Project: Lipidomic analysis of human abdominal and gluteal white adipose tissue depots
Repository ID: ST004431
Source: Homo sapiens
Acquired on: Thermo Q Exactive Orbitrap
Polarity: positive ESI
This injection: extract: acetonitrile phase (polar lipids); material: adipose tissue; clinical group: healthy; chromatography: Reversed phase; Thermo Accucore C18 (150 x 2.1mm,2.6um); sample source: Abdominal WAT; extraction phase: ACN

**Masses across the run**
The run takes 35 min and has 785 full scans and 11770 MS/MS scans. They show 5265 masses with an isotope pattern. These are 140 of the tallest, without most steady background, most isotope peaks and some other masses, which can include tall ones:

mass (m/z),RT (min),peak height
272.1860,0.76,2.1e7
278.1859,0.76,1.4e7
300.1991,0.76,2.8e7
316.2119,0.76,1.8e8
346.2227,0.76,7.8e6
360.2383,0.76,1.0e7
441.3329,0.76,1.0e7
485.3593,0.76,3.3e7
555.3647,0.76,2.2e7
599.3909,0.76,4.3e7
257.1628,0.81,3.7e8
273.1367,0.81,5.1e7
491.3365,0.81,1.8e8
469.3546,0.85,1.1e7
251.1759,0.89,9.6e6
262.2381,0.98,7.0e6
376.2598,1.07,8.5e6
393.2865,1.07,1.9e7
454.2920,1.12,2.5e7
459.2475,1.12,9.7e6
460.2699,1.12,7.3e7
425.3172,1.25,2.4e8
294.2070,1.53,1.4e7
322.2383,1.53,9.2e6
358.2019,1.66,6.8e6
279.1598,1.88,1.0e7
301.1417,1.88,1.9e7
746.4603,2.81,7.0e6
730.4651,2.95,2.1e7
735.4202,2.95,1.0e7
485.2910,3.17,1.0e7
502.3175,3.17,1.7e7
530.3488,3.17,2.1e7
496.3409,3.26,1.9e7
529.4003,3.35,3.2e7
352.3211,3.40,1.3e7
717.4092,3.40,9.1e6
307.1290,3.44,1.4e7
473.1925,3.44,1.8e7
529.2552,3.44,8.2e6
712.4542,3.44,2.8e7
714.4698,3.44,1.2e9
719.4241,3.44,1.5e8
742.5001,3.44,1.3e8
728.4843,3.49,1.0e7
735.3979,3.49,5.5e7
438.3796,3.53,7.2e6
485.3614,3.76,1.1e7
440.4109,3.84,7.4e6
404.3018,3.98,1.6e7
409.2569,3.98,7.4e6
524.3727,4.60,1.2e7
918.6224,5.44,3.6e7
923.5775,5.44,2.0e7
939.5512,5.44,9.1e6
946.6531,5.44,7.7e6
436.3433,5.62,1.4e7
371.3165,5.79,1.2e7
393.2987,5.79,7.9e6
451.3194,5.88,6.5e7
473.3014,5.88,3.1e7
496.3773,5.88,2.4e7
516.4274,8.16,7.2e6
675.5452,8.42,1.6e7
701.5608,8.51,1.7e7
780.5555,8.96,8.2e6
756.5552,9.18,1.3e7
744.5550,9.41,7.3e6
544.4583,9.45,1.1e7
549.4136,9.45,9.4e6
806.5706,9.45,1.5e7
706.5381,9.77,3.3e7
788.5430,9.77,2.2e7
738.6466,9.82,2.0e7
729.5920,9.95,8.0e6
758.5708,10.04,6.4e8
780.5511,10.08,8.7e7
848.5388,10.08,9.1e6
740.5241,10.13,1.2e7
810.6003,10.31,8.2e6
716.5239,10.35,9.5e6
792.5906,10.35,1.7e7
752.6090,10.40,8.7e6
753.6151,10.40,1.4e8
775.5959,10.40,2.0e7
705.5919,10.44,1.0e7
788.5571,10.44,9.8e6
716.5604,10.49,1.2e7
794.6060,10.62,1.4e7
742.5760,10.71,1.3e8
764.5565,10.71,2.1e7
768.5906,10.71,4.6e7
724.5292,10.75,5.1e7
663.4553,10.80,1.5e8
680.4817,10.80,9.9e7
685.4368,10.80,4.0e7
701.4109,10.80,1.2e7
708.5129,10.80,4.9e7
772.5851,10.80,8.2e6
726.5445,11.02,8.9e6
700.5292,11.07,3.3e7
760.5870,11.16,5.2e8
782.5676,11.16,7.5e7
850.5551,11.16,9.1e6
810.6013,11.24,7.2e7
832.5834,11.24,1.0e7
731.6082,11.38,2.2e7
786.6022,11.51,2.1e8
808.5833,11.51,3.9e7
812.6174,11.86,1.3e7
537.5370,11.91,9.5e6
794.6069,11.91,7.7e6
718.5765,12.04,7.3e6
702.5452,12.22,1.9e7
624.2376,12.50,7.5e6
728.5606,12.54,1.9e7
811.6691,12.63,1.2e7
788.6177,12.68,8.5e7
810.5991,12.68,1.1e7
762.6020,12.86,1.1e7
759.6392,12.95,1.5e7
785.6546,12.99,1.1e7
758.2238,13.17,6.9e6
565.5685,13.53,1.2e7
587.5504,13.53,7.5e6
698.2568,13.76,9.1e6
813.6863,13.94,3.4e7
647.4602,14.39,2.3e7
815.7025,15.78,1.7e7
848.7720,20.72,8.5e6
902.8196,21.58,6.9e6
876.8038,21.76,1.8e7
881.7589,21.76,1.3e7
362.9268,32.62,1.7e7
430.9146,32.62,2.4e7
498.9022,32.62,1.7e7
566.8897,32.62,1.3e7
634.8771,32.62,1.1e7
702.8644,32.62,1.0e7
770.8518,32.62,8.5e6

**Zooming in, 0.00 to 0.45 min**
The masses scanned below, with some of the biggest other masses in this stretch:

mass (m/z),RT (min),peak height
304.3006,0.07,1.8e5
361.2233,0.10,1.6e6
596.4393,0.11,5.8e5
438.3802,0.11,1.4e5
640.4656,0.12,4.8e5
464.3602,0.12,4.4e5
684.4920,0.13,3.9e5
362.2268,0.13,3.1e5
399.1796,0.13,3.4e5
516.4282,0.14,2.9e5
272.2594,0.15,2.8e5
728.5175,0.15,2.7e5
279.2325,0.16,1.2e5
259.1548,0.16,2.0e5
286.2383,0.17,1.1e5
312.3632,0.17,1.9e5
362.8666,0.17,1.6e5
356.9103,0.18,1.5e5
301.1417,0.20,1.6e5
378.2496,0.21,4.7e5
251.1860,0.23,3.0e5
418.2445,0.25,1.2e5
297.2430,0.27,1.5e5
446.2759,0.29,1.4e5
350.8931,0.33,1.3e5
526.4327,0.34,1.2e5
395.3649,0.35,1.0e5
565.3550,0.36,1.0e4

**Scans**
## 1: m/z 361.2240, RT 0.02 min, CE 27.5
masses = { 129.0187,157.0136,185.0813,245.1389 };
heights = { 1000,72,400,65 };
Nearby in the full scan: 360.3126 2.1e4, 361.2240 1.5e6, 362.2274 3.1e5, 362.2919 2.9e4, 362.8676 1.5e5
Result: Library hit: Tributyl citrate; C18H32O7; [M+H]+; O(CCCC)C(=O)CC(O)(CC(=O)OCCCC)C(=O)OCCCC. Compound class: Carboxylic acids and derivatives.
Annotated peaks: 129.0187 C5H5O4+; 157.0136 C6H5O5+; 185.0813 C9H13O4+

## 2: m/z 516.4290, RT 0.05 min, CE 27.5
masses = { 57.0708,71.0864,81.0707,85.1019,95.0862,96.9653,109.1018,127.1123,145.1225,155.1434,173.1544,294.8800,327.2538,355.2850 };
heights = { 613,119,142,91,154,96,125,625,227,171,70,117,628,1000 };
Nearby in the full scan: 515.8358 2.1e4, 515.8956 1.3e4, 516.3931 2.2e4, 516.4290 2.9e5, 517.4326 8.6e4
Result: Ion C29H58NO6+, likely [M+NH4]+ of C29H54O6; structure open. Estimated probability 0.99. Class: Glycerolipids.
Annotated peaks: 57.0708 C4H9+; 71.0864 C5H11+; 81.0707 C6H9+; 85.1019 C6H13+; 95.0862 C7H11+; 109.1018 C8H13+; 127.1123 C8H15O+; 145.1225 C8H17O2+; 155.1434 C10H19O+; 173.1544 C10H21O2+; 327.2538 C19H35O4+; 355.2850 C21H39O4+

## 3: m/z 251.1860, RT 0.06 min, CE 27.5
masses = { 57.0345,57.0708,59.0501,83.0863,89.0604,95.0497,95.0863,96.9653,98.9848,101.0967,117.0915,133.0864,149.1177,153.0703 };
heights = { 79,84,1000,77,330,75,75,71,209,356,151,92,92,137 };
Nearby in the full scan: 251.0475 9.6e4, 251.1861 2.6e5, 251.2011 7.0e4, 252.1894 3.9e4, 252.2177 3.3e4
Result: Ion C12H27O5+, likely [M+H]+ of C12H26O5; structure open. Estimated probability 0.98.
Annotated peaks: 57.0345 C3H5O+; 57.0708 C4H9+; 59.0501 C3H7O+; 83.0863 C6H11+; 89.0604 C4H9O2+; 95.0497 C6H7O+; 95.0863 C7H11+; 101.0967 C6H13O+; 117.0915 C6H13O2+; 133.0864 C6H13O3+; 149.1177 C7H17O3+

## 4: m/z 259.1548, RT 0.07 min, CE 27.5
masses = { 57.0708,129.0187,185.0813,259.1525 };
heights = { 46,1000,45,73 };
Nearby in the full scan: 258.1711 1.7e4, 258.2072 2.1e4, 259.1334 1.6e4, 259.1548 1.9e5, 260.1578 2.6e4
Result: Ion C13H23O5+, likely [M+H]+ of C13H22O5; structure open. Estimated probability 0.97. Class: Keto acids and derivatives.
Annotated peaks: 57.0708 C4H9+; 129.0187 C5H5O4+; 185.0813 C9H13O4+ (loss of C4H10O); 259.1525 precursor
Possible structures for C13H22O5 [M+H]+ (probability): 0.07 bis(2-methylpropyl) 3-oxopentanedioate, CC(C)COC(=O)CC(=O)CC(=O)OCC(C)C; 0.07 dibutyl 3-oxopentanedioate, CCCCOC(=O)CC(=O)CC(=O)OCCCC; 0.06 dibutyl 2-acetylpropanedioate, CCCCOC(=O)C(C(C)=O)C(=O)OCCCC; 0.05 bis(2-methylpropyl) 2-acetylpropanedioate, CC(=O)C(C(=O)OCC(C)C)C(=O)OCC(C)C; 0.75 something else

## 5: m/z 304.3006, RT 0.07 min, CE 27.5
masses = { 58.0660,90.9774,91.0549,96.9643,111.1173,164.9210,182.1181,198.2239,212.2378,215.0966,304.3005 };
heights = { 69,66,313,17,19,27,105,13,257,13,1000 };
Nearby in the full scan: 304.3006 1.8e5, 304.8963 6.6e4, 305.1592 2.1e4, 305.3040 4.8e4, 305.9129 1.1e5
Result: Benzododecinium, CCCCCCCCCCCC[N+](C)(C)Cc1ccccc1 or a close isomer (C21H38N, [M]+). Estimated probability 0.97. Class: Benzene and substituted derivatives.
Annotated peaks: 58.0660 C3H8N+; 91.0549 C7H7+; 111.1173 C8H15+; 212.2378 C14H30N+ (loss of C7H8); 304.3005 precursor

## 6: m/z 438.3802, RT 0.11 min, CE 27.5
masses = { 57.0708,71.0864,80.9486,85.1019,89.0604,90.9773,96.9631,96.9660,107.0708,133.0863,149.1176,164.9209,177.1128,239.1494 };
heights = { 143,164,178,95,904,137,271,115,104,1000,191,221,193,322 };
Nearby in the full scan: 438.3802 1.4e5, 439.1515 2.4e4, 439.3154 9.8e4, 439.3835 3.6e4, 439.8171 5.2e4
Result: Ion C23H52NO6+, likely [M+NH4]+ of C23H48O6; structure open. Estimated probability 0.91. Class: Organooxygen compounds.
Annotated peaks: 57.0708 C4H9+; 71.0864 C5H11+; 85.1019 C6H13+; 107.0708 C4H11O3+; 149.1176 C7H17O3+; 239.1494 C10H23O6+

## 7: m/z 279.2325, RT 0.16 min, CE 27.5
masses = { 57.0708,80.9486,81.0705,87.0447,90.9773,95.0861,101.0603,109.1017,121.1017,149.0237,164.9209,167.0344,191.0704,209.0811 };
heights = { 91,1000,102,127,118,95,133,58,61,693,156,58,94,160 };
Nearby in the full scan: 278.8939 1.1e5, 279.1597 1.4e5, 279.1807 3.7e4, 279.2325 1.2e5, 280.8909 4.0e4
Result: Composition C18H31O2+; not identified further. A better scan would help confirm this. Some main peaks are unassigned, so the spectrum may be mixed. The spectrum may be mixed.

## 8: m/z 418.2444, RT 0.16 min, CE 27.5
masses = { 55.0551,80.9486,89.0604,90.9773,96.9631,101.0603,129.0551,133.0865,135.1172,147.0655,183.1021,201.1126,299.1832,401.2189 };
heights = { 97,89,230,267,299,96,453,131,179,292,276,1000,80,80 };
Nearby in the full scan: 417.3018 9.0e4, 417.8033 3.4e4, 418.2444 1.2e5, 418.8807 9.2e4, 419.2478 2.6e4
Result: Composition C20H36NO8+; not identified further. Estimated probability 0.99.
Annotated peaks: 55.0551 C4H7+; 89.0604 C4H9O2+; 101.0603 C5H9O2+; 129.0551 C6H9O3+; 133.0865 C6H13O3+; 135.1172 C10H15+; 147.0655 C6H11O4+; 183.1021 C10H15O3+; 201.1126 C10H17O4+; 401.2189 C20H33O8+ (loss of NH3)

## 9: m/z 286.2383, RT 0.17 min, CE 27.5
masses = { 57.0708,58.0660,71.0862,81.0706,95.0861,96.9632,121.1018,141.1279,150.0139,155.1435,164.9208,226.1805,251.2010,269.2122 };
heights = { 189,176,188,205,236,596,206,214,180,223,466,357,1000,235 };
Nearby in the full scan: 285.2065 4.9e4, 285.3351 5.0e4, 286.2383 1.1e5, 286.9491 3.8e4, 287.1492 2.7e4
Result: Composition C16H32NO3+; not identified further. Estimated probability 0.99.
Annotated peaks: 57.0708 C4H9+; 71.0862 C5H11+; 81.0706 C6H9+; 95.0861 C7H11+; 121.1018 C9H13+; 141.1279 C9H17O+; 155.1435 C10H19O+; 226.1805 C13H24NO2+ (loss of C3H8O); 251.2010 C16H27O2+ (loss of H2O + NH3); 269.2122 C16H29O3+ (loss of NH3)

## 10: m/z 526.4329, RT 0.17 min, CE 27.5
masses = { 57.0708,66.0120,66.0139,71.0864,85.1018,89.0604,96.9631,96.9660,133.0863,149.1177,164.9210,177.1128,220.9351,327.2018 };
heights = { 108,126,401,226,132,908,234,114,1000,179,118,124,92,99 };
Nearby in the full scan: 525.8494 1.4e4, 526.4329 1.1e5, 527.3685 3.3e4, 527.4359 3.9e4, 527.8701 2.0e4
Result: Ion C27H60NO8+, likely [M+NH4]+ of C27H56O8; structure open. Estimated probability 0.91. Class: Organooxygen compounds.
Annotated peaks: 57.0708 C4H9+; 71.0864 C5H11+; 85.1018 C6H13+; 149.1177 C7H17O3+; 327.2018 C14H31O8+
Possible structures for C27H56O8 [M+NH4]+ (probability): 0.30 CCCCCCCCCCCCCOCCOCCOCCOCCOCCOCCOCCO; 0.07 CC(C)CCCCCCCCCCOCCOCCOCCOCCOCCOCCOCCO; 0.63 something else

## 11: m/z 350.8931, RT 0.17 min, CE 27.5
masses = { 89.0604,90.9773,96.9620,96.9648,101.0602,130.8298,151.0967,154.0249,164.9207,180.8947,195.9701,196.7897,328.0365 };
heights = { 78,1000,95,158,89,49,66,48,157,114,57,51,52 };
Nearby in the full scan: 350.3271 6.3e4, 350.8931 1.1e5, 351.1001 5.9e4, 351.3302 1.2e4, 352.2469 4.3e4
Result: Reads as inorganic or metal-containing ion. Estimated probability 0.80.

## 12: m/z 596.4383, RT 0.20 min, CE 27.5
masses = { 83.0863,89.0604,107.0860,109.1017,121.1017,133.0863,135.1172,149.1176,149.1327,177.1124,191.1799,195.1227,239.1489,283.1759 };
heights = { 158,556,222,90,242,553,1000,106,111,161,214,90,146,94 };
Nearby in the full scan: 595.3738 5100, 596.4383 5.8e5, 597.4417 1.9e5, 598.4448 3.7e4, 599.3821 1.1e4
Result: Best ion formula, uncertain: C30H62NO10+. Estimated probability 0.52.
Annotated peaks: 83.0863 C6H11+; 89.0604 C4H9O2+; 107.0860 C8H11+; 109.1017 C8H13+; 121.1017 C9H13+; 133.0863 C6H13O3+; 135.1172 C10H15+; 149.1176 C7H17O3+; 149.1327 C11H17+; 177.1124 C8H17O4+; 191.1799 C14H23+; 195.1227 C8H19O5+; 239.1489 C10H23O6+; 283.1759 C12H27O7+

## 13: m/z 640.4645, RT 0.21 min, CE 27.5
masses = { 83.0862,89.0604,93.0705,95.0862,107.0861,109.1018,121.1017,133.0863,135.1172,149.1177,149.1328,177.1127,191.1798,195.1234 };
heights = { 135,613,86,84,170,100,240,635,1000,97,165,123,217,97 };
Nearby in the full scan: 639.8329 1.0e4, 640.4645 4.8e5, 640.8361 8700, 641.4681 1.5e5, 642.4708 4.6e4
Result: Best ion formula, uncertain: C32H66NO11+. This spectrum alone may not be enough to confirm it. Estimated probability 0.79.
Annotated peaks: 83.0862 C6H11+; 89.0604 C4H9O2+; 93.0705 C7H9+; 95.0862 C7H11+; 107.0861 C8H11+; 109.1018 C8H13+; 121.1017 C9H13+; 133.0863 C6H13O3+; 135.1172 C10H15+; 149.1177 C7H17O3+; 149.1328 C11H17+; 177.1127 C8H17O4+; 191.1798 C14H23+; 195.1234 C8H19O5+

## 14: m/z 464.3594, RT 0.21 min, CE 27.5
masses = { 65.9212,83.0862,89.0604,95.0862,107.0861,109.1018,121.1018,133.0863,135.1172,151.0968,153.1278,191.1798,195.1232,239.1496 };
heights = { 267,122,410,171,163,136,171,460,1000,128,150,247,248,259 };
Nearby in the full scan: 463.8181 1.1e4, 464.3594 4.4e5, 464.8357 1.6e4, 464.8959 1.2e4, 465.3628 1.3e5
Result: Best ion formula, uncertain: C24H50NO7+. This spectrum alone may not be enough to confirm it. Estimated probability 0.81.
Annotated peaks: 83.0862 C6H11+; 95.0862 C7H11+; 107.0861 C8H11+; 109.1018 C8H13+; 121.1018 C9H13+; 135.1172 C10H15+; 151.0968 C6H15O4+; 153.1278 C10H17O+; 191.1798 C14H23+; 195.1232 C8H19O5+; 239.1496 C10H23O6+
Possible structures for C24H46O7 [M+NH4]+ (probability): 0.48 Tetraethylene glycol di(2-ethylhexanoate), CCCCC(CC)C(=O)OCCOCCOCCOCCOC(=O)C(CC)CCCC; 0.03 2-[2-[2-(2-octanoyloxyethoxy)ethoxy]ethoxy]ethyl octanoate, CCCCCCCC(=O)OCCOCCOCCOCCOC(=O)CCCCCCC; 0.49 something else

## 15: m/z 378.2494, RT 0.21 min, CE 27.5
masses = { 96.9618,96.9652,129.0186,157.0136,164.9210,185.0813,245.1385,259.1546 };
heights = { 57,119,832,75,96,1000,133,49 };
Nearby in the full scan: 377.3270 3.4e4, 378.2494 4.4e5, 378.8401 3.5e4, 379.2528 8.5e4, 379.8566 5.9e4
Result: Likely Tributyl citrate, CCCCOC(=O)CC(O)(CC(=O)OCCCC)C(=O)OCCCC (C18H32O7, [M+NH4]+). Estimated probability 0.72. Class: Carboxylic acids and derivatives.
Annotated peaks: 129.0186 C5H5O4+; 157.0136 C6H5O5+; 185.0813 C9H13O4+; 245.1385 C12H21O5+; 259.1546 C13H23O5+
Possible structures for C18H32O7 [M+NH4]+ (probability): 0.72 Tributyl citrate, CCCCOC(=O)CC(O)(CC(=O)OCCCC)C(=O)OCCCC; 0.05 tris(2-methylpropyl) 2-hydroxypropane-1,2,3-tricarboxylate, CC(C)COC(=O)CC(O)(CC(=O)OCC(C)C)C(=O)OCC(C)C; 0.03 dibutyl 2-(1-butylperoxyethenyl)-2-hydroxybutanedioate, C=C(OOCCCC)C(O)(CC(=O)OCCCC)C(=O)OCCCC; 0.20 something else

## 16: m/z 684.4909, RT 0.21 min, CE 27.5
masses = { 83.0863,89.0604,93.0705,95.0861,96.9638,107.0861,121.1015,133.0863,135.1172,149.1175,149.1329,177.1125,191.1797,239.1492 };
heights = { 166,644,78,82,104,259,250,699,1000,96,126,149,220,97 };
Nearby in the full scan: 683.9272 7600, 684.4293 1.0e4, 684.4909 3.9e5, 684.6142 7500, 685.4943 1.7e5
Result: Ion C34H70NO12+, likely [M+NH4]+ of C34H66O12; structure open. Estimated probability 0.70.
Annotated peaks: 83.0863 C6H11+; 89.0604 C4H9O2+; 93.0705 C7H9+; 95.0861 C7H11+; 107.0861 C8H11+; 121.1015 C9H13+; 133.0863 C6H13O3+; 135.1172 C10H15+; 149.1175 C7H17O3+; 149.1329 C11H17+; 177.1125 C8H17O4+; 191.1797 C14H23+; 239.1492 C10H23O6+
Possible structures for C34H66O12 [M+NH4]+ (probability): 0.35 CC(C)CC(C)(C#CC(C)(CC(C)C)OCCOCCOCCOCCOCCO)OCCOCCOCCOCCOCCO; 0.65 something else

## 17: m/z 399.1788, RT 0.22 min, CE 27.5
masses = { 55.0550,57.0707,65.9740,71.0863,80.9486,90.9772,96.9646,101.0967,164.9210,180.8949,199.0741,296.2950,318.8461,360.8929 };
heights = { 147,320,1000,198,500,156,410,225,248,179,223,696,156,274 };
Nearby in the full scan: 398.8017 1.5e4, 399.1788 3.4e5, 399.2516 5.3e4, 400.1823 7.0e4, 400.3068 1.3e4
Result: Composition C18H32KO7+; not identified further. Another ion of the same compound would help confirm this. Some main peaks are unassigned, so the spectrum may be mixed.

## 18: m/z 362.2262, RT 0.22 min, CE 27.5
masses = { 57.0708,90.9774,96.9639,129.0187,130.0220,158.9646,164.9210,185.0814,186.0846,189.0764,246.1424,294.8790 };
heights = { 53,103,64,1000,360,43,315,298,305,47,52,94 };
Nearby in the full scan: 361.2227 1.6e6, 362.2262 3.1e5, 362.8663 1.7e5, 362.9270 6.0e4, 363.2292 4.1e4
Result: Likely Tributyl citrate, CCCCOC(=O)CC(O)(CC(=O)OCCCC)C(=O)OCCCC (C18H32O7, [M+H]+). Estimated probability 0.77. Class: Carboxylic acids and derivatives. What was isolated is the M+1 isotope of that ion.

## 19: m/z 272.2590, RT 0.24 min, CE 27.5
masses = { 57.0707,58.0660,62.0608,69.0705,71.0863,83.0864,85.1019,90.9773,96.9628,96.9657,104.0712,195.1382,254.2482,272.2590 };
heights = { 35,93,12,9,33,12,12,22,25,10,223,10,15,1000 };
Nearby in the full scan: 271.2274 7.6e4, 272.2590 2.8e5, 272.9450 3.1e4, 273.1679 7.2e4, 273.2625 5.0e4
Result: [M+H]+ of C16H33NO2; a weak lead is 2-(Dodecyldimethylammonio)acetate, CCCCCCCCCCCC[N+](C)(C)CC(=O)[O-] or something close to it. Estimated probability 0.68. Class: Carboxylic acids and derivatives.
Annotated peaks: 57.0707 C4H9+; 58.0660 C3H8N+; 62.0608 C2H8NO+; 69.0705 C5H9+; 71.0863 C5H11+; 83.0864 C6H11+; 85.1019 C6H13+; 104.0712 C4H10NO2+; 254.2482 C16H32NO+ (loss of H2O); 272.2590 precursor

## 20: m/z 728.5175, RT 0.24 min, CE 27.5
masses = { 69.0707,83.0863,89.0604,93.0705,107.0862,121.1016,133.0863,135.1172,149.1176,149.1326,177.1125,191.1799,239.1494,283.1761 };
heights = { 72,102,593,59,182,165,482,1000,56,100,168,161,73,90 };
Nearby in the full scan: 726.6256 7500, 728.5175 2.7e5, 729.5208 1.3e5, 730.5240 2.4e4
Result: Best ion formula, uncertain: C36H74NO13+. This spectrum alone may not be enough to confirm it. Estimated probability 0.81.
Annotated peaks: 69.0707 C5H9+; 83.0863 C6H11+; 89.0604 C4H9O2+; 93.0705 C7H9+; 107.0862 C8H11+; 121.1016 C9H13+; 133.0863 C6H13O3+; 135.1172 C10H15+; 149.1176 C7H17O3+; 149.1326 C11H17+; 177.1125 C8H17O4+; 191.1799 C14H23+; 239.1494 C10H23O6+; 283.1761 C12H27O7+
Possible structures for C36H70O13 [M+NH4]+ (probability): 0.12 CCCCCCCCCC(=O)OCCOCCOCCOCCOCCOCCOCCOCCOCCOCCOC(=O)CCCCC; 0.08 CCCCC(CC)C(=O)OCCOCCOCCOCCOCCOCCOCCOCCOCCOCCOC(=O)C(CC)CCCC; 0.04 CCCCCCCC(=O)OCCOCCOCCOCCOCCOCCOCCOCCOCCOCCOC(=O)C(CC)CCCC; 0.76 something else

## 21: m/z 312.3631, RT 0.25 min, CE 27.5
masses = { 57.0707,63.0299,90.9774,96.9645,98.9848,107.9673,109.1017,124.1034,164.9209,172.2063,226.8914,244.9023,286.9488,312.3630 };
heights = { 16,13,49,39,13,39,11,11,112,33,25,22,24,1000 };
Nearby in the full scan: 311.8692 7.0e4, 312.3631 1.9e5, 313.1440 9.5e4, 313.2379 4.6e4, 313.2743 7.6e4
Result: By mass alone: 172.2063 C11H26N+, 109.1017 C8H13+.

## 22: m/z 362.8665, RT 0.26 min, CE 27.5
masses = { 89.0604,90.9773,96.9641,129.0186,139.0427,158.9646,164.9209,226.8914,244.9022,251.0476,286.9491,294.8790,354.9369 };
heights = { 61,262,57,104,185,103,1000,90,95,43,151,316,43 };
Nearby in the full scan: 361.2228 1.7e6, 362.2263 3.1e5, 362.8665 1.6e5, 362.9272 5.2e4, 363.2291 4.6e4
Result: Reads as inorganic or metal-containing ion. A better scan would help confirm this. Estimated probability 0.78. The spectrum may be mixed.

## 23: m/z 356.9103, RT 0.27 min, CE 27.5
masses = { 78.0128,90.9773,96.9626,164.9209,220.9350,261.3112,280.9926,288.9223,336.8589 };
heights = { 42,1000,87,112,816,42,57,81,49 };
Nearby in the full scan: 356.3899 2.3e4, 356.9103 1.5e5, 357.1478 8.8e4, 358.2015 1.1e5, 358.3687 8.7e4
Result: Reads as inorganic or metal-containing ion. A better scan would help confirm this. Estimated probability 0.78.

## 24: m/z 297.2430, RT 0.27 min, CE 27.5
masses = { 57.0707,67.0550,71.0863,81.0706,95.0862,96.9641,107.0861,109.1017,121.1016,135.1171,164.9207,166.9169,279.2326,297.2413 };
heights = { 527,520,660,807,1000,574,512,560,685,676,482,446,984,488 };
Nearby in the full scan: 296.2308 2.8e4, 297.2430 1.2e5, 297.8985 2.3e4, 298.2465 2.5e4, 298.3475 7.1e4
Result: Composition C18H33O3+; not identified further. Estimated probability 0.99.
Annotated peaks: 57.0707 C4H9+; 67.0550 C5H7+; 71.0863 C5H11+; 81.0706 C6H9+; 95.0862 C7H11+; 107.0861 C8H11+; 109.1017 C8H13+; 121.1016 C9H13+; 135.1171 C10H15+; 279.2326 C18H31O2+ (loss of H2O); 297.2413 precursor

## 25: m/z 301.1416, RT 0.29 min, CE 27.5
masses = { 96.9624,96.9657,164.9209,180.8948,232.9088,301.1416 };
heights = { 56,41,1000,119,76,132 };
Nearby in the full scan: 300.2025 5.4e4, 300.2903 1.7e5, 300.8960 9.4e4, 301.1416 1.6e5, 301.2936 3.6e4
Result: Composition C16H22NaO4+; not identified further. Another ion of the same compound would help confirm this. Some main peaks are unassigned, so the spectrum may be mixed. The spectrum may be mixed.

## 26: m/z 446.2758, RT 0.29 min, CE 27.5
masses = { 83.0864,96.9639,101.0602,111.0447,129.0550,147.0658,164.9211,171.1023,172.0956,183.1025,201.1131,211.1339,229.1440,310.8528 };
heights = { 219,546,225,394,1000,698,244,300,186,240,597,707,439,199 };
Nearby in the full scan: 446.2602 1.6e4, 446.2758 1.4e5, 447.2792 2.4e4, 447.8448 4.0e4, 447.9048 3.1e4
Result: Ion C22H40NO8+, likely [M+NH4]+ of C22H36O8; structure open. Estimated probability 0.76.
Annotated peaks: 83.0864 C6H11+; 101.0602 C5H9O2+; 111.0447 C6H7O2+; 129.0550 C6H9O3+; 147.0658 C6H11O4+; 171.1023 C9H15O3+; 183.1025 C10H15O3+; 201.1131 C10H17O4+; 211.1339 C12H19O3+; 229.1440 C12H21O4+
Possible structures for C22H36O8 [M+NH4]+ (probability): 0.10 O=C1CCCCC(=O)OCCCCOC(=O)CCCCC(=O)OCCCCCCO1 (in silico); 0.06 CC1(C)COC(=O)CCCCC(=O)OCC(C)(C)COC(=O)CCCCC(=O)OC1; 0.84 something else

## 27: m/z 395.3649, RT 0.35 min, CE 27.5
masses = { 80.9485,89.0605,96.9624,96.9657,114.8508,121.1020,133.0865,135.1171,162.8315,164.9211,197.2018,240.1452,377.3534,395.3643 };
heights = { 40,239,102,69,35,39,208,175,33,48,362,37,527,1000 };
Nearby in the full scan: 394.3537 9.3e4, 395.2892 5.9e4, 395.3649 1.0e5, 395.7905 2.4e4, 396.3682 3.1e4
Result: Best ion formula, uncertain: C24H47N2O2+. Estimated probability 0.72.
Annotated peaks: 121.1020 C9H13+; 135.1171 C10H15+; 197.2018 C12H25N2+; 377.3534 C24H45N2O+ (loss of H2O); 395.3643 precursor

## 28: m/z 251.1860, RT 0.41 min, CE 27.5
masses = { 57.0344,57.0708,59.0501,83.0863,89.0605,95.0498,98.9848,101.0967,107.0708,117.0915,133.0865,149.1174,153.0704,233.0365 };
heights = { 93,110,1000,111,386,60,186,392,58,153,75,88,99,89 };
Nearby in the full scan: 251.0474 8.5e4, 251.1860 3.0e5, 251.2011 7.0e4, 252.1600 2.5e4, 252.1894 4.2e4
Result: Ion C12H27O5+, likely [M+H]+ of C12H26O5; structure open. Estimated probability 0.98.
Annotated peaks: 57.0344 C3H5O+; 57.0708 C4H9+; 59.0501 C3H7O+; 83.0863 C6H11+; 89.0605 C4H9O2+; 95.0498 C6H7O+; 101.0967 C6H13O+; 107.0708 C4H11O3+; 117.0915 C6H13O2+; 133.0865 C6H13O3+; 149.1174 C7H17O3+

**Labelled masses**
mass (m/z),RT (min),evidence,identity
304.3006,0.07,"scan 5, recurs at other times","Benzododecinium or an isomer, C21H38N [M]+, usually a lab contaminant (perhaps background, or a peak's tail)"
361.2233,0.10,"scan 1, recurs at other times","putatively Tributyl citrate, C18H32O7 [M+H]+, usually a lab contaminant (perhaps background, or a peak's tail)"
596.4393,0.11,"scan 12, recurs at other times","tentatively C30H62NO10+ (perhaps background, or a peak's tail)"
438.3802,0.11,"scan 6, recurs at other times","probably C23H48O6 [M+NH4]+ (perhaps background, or a peak's tail)"
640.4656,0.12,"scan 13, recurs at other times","tentatively C32H66NO11+ (perhaps background, or a peak's tail)"
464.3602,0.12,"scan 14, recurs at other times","tentatively C24H50NO7+ (perhaps background, or a peak's tail)"
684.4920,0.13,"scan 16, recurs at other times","probably C34H66O12 [M+NH4]+ (perhaps background, or a peak's tail)"
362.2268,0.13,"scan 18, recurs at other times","perhaps an isotope peak of C18H33O7+ (perhaps background, or a peak's tail)"
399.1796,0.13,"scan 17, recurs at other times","probably C18H32KO7+ (the spectrum may be mixed) (perhaps background, or a peak's tail)"
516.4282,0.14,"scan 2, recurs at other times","probably C29H54O6 [M+NH4]+ (perhaps background, or a peak's tail)"
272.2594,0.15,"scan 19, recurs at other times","tentatively 2-(Dodecyldimethylammonio)acetate or an isomer, C16H33NO2 [M+H]+, usually a lab contaminant (perhaps background, or a peak's tail)"
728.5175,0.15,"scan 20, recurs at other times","tentatively C36H74NO13+ (perhaps background, or a peak's tail)"
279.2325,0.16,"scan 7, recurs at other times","probably C18H31O2+ (the spectrum may be mixed) (perhaps background, or a peak's tail)"
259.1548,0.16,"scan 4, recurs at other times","probably C13H22O5 [M+H]+ (perhaps background, or a peak's tail)"
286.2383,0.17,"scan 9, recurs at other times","C16H32NO3+ (perhaps background, or a peak's tail)"
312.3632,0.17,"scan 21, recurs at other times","unknown (perhaps background, or a peak's tail)"
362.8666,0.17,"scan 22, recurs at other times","probably an inorganic or metal-containing ion (perhaps background, or a peak's tail)"
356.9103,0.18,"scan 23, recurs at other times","probably an inorganic or metal-containing ion (perhaps background, or a peak's tail)"
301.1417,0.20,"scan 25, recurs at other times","probably C16H22NaO4+ (the spectrum may be mixed) (perhaps background, or a peak's tail)"
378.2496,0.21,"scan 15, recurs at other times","likely Tributyl citrate, C18H32O7 [M+NH4]+, usually a lab contaminant (perhaps background, or a peak's tail)"
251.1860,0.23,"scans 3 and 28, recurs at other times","probably C12H26O5 [M+H]+ (perhaps background, or a peak's tail)"
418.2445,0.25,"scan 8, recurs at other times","C20H36NO8+ (perhaps background, or a peak's tail)"
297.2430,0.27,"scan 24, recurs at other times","C18H33O3+ (perhaps background, or a peak's tail)"
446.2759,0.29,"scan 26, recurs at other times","probably C22H36O8 [M+NH4]+ (perhaps background, or a peak's tail)"
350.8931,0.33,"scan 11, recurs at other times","probably an inorganic or metal-containing ion (perhaps background, or a peak's tail)"
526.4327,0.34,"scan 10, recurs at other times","probably C27H56O8 [M+NH4]+ (perhaps background, or a peak's tail)"
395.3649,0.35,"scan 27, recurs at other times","tentatively C24H47N2O2+ (perhaps background, or a peak's tail)"
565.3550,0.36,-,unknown